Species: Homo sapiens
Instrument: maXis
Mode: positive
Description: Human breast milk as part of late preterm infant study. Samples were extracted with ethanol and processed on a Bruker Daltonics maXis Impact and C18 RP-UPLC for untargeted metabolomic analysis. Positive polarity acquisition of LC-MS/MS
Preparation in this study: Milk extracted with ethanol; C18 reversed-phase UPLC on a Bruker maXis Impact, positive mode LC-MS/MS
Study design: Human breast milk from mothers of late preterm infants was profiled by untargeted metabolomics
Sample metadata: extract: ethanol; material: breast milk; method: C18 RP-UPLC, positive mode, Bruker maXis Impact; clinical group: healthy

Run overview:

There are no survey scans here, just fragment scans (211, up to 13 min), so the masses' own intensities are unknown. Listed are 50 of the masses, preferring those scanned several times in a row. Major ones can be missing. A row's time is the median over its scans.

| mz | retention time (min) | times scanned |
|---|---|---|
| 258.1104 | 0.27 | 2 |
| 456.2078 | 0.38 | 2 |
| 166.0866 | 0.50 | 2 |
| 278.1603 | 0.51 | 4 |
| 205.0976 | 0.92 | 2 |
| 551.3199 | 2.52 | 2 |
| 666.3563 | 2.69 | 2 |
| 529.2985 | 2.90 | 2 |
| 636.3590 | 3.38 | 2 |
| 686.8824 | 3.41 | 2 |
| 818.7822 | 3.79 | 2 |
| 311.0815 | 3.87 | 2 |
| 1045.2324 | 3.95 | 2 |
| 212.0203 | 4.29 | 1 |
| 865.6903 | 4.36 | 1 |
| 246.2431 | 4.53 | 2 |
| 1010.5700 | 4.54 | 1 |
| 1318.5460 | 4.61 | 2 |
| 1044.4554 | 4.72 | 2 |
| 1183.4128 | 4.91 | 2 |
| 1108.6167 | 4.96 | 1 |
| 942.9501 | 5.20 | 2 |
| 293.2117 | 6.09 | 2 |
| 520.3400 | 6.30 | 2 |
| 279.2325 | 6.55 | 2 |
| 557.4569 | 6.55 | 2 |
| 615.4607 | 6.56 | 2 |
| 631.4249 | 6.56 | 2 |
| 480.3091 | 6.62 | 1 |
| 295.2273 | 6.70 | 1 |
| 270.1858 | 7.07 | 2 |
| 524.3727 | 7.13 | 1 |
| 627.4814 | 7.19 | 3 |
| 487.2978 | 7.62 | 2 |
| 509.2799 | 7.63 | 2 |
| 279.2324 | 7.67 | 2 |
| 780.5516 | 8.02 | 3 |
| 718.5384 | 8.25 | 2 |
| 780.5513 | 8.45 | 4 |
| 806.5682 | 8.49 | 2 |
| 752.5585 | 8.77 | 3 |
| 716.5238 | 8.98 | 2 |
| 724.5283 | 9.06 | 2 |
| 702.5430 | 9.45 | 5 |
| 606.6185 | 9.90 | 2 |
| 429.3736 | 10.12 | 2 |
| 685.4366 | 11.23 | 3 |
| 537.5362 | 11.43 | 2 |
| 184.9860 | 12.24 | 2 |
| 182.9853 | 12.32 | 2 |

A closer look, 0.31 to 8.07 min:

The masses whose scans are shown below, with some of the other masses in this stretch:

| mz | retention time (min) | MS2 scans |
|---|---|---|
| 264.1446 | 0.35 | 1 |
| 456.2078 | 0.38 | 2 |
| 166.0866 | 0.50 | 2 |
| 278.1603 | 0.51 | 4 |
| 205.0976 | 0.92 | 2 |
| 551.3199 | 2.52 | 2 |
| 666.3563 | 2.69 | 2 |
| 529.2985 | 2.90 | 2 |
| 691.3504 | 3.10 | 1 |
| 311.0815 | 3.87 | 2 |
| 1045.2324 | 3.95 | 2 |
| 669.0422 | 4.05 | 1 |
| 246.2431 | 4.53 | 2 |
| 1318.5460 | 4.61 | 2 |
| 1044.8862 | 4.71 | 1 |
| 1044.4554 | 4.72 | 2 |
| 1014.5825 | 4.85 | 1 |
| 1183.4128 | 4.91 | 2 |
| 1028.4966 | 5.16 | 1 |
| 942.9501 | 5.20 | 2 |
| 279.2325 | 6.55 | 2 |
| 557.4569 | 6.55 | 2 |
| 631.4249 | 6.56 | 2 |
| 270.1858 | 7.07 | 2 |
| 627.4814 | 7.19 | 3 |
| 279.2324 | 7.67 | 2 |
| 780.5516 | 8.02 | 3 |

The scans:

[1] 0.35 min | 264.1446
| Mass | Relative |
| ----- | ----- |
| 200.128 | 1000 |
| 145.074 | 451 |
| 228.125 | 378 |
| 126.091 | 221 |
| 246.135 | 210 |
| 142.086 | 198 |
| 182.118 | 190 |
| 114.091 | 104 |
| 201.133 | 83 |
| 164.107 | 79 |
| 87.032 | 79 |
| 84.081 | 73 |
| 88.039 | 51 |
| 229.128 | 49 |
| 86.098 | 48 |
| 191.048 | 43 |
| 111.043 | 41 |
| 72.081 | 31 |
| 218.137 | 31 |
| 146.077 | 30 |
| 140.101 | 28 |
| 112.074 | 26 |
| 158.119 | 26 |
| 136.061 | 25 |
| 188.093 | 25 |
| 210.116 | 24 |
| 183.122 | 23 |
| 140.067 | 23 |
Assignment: Fragments: 200.128 C10H18NO3+, 142.086 C7H12NO2+, 126.091 C7H12NO+. Ion C11H22NO6+, likely [M+H]+ of C11H21NO6; structure open. (p = 0.98).
Structure candidates for C11H21NO6 [M+H]+, most likely first:
CC(C)C(NCC1(O)OC(C)C(O)C1O)C(=O)O (in silico): 8%
CC(C)C(NCC(=O)C(O)C(O)C(C)O)C(=O)O (in silico): 7%
not listed: 85%

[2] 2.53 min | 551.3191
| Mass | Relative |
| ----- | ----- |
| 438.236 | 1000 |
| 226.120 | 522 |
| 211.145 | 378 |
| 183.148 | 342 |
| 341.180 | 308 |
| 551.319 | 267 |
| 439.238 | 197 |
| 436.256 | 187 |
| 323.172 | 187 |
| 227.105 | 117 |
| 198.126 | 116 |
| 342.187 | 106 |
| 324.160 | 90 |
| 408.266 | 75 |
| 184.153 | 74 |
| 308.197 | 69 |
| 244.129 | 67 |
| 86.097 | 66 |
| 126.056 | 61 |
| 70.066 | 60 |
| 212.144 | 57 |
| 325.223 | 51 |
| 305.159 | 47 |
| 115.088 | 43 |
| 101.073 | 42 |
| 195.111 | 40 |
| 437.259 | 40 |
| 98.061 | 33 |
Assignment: Fragment formulas: 438.236 C20H32N5O6+, 436.256 C21H34N5O5+, 226.120 C10H16N3O3+, 211.145 C11H19N2O2+. Ion C26H43N6O7+, likely [M+H]+ of C26H42N6O7; structure open. (p = 0.99). Likely class: Polypeptides.
Structure candidates for C26H42N6O7 [M+H]+, most likely first:
CCC(C)C(N)C(=O)N1CCCC1C(=O)N1CCCC1C(=O)NC(CCC(N)=O)C(=O)N1CCCC1C(=O)O (in silico): 8%
CC(C)CC(N)C(=O)N1CCCC1C(=O)N1CCCC1C(=O)NC(CCC(N)=O)C(=O)N1CCCC1C(=O)O (in silico): 4%
not listed: 88%

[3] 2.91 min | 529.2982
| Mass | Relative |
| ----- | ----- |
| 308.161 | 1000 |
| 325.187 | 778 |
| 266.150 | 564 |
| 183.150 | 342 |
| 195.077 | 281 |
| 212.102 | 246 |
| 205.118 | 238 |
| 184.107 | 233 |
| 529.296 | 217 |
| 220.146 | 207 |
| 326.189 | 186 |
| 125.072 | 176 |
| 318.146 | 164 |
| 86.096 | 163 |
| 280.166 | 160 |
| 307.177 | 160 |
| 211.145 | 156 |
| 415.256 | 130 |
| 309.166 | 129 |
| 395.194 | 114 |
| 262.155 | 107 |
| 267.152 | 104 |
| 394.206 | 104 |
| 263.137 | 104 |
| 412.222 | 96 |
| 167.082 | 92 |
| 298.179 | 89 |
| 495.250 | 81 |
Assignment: Fragments: 325.187 C15H25N4O4+, 308.161 C15H22N3O4+, 266.150 C13H20N3O3+. Ion C23H41N6O8+, likely [M+H]+ of C23H40N6O8; structure open. (p = 0.99) Likely class: Carboxylic acids and derivatives.

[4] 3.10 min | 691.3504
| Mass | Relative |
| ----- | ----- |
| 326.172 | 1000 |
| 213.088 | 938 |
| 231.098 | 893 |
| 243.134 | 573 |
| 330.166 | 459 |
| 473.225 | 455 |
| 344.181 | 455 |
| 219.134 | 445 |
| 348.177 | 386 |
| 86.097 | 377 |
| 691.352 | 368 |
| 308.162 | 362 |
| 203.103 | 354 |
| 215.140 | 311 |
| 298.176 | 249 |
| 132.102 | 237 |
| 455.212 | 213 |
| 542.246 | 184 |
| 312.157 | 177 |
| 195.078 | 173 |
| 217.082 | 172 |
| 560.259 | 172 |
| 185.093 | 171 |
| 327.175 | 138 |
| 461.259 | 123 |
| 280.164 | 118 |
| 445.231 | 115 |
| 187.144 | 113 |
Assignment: Assigned product ions: 344.181 C15H26N3O6+, 330.166 C14H24N3O6+, 326.172 C15H24N3O5+, 243.134 C11H19N2O4+. Ion C29H51N6O13+, likely [M+H]+ of C29H50N6O13; structure open. (p = 0.99)

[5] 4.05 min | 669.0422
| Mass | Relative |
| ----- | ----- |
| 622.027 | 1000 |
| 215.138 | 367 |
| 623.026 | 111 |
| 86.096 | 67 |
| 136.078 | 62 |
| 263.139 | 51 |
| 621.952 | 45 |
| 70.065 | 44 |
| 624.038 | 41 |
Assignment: Fragments: 86.096 C5H12N+, 70.065 C4H8N+. Best formula C20H19FN8O13S as [M+K]+; not identified further.

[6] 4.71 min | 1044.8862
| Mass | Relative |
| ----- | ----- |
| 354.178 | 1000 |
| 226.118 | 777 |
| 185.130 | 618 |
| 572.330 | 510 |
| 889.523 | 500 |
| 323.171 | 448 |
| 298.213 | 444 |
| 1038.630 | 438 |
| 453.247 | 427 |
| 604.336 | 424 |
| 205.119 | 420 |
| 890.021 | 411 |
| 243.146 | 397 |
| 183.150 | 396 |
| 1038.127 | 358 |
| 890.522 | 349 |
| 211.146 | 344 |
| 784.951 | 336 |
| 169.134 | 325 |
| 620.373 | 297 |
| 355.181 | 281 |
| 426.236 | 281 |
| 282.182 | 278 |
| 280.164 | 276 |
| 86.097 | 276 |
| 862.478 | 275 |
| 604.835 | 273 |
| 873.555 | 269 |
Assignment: By mass alone: 169.134 C9H17N2O+, 86.097 C5H12N+. Formula: undetermined. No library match.

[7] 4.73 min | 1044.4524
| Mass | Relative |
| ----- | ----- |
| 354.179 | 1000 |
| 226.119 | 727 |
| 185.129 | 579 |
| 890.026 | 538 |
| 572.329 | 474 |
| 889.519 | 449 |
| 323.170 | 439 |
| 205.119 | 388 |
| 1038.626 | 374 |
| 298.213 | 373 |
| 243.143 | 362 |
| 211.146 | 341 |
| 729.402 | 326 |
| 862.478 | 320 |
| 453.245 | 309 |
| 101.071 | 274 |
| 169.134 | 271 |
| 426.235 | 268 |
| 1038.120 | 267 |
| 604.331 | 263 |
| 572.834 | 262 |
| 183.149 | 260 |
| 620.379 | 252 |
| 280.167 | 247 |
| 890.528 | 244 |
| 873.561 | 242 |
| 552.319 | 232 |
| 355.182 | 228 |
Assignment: By mass alone: 169.134 C9H17N2O+, 101.071 C4H9N2O+. Formula: undetermined. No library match.

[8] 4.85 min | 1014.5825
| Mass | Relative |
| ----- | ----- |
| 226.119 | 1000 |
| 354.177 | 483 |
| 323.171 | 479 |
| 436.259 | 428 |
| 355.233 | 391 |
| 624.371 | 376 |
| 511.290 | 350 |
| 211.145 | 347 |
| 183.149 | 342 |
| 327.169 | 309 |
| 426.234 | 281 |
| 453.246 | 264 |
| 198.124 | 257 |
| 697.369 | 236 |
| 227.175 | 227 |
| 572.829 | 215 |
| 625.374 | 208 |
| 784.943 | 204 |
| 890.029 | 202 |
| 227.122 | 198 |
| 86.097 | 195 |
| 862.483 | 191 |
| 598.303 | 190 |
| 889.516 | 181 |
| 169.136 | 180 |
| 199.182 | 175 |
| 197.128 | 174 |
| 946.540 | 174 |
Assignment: By mass alone: 86.097 C5H12N+. Formula: undetermined. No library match.

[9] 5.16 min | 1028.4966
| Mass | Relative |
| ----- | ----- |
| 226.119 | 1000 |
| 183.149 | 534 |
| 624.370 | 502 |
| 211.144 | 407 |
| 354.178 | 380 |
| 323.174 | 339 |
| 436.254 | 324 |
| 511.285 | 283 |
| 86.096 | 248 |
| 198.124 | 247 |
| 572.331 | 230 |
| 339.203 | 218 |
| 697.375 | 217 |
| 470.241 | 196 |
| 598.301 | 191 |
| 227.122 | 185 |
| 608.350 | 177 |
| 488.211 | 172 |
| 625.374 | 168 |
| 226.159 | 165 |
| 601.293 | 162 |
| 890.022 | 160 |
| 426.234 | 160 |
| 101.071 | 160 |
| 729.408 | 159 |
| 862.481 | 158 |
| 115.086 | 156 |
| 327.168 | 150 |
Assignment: By mass alone: 115.086 C5H11N2O+, 101.071 C4H9N2O+, 86.096 C5H12N+. Formula: undetermined. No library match.

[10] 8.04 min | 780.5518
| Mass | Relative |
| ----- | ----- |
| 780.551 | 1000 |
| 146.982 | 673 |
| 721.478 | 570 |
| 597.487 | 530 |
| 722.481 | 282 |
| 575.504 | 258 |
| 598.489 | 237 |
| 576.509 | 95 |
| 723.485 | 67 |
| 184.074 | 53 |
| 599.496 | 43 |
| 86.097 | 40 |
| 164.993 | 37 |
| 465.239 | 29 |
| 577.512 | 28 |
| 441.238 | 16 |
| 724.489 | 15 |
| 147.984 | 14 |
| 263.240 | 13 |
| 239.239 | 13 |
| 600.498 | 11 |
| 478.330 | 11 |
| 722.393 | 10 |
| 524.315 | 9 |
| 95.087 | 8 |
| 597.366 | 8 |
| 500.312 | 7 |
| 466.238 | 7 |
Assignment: Losses from the precursor: C3H9N to 721.478. Peaks explained: 721.478 C39H71NaO8P+, 575.504 C37H67O4+, 465.239 C23H39NaO6P+, 164.993 C2H7NaO5P+, 146.982 C2H5NaO4P+, 86.097 C5H12N+. Tentatively the lipid PC 34:2 (C42H80NO8P, [M+Na]+). (p = 0.61)

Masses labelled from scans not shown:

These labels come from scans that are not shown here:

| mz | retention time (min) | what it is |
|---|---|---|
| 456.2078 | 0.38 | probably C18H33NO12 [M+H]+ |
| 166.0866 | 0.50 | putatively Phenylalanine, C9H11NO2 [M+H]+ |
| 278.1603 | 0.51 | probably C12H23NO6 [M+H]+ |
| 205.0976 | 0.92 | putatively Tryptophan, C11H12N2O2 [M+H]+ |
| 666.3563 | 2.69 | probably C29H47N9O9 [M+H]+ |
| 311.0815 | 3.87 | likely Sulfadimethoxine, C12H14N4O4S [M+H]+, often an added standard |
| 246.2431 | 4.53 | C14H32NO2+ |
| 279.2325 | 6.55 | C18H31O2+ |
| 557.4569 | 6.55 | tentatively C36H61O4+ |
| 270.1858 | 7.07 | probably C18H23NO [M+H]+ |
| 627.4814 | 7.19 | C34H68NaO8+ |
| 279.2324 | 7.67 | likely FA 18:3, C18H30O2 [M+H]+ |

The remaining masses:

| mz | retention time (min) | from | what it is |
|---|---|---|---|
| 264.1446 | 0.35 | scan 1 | probably C11H21NO6 [M+H]+ |
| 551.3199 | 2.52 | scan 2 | probably C26H42N6O7 [M+H]+ |
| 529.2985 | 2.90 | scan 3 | probably C23H40N6O8 [M+H]+ |
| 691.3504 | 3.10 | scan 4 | probably C29H50N6O13 [M+H]+ |
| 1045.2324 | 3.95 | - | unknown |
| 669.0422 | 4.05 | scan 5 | probably C20H19FN8O13S [M+K]+ |
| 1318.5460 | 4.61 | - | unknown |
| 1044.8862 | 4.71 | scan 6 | unknown |
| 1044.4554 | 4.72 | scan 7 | unknown |
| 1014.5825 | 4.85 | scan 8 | unknown |
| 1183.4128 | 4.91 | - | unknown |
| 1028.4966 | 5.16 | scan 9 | unknown |
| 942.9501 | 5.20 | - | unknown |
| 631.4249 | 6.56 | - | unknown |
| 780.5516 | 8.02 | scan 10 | tentatively PC 34:2, C42H80NO8P [M+Na]+ |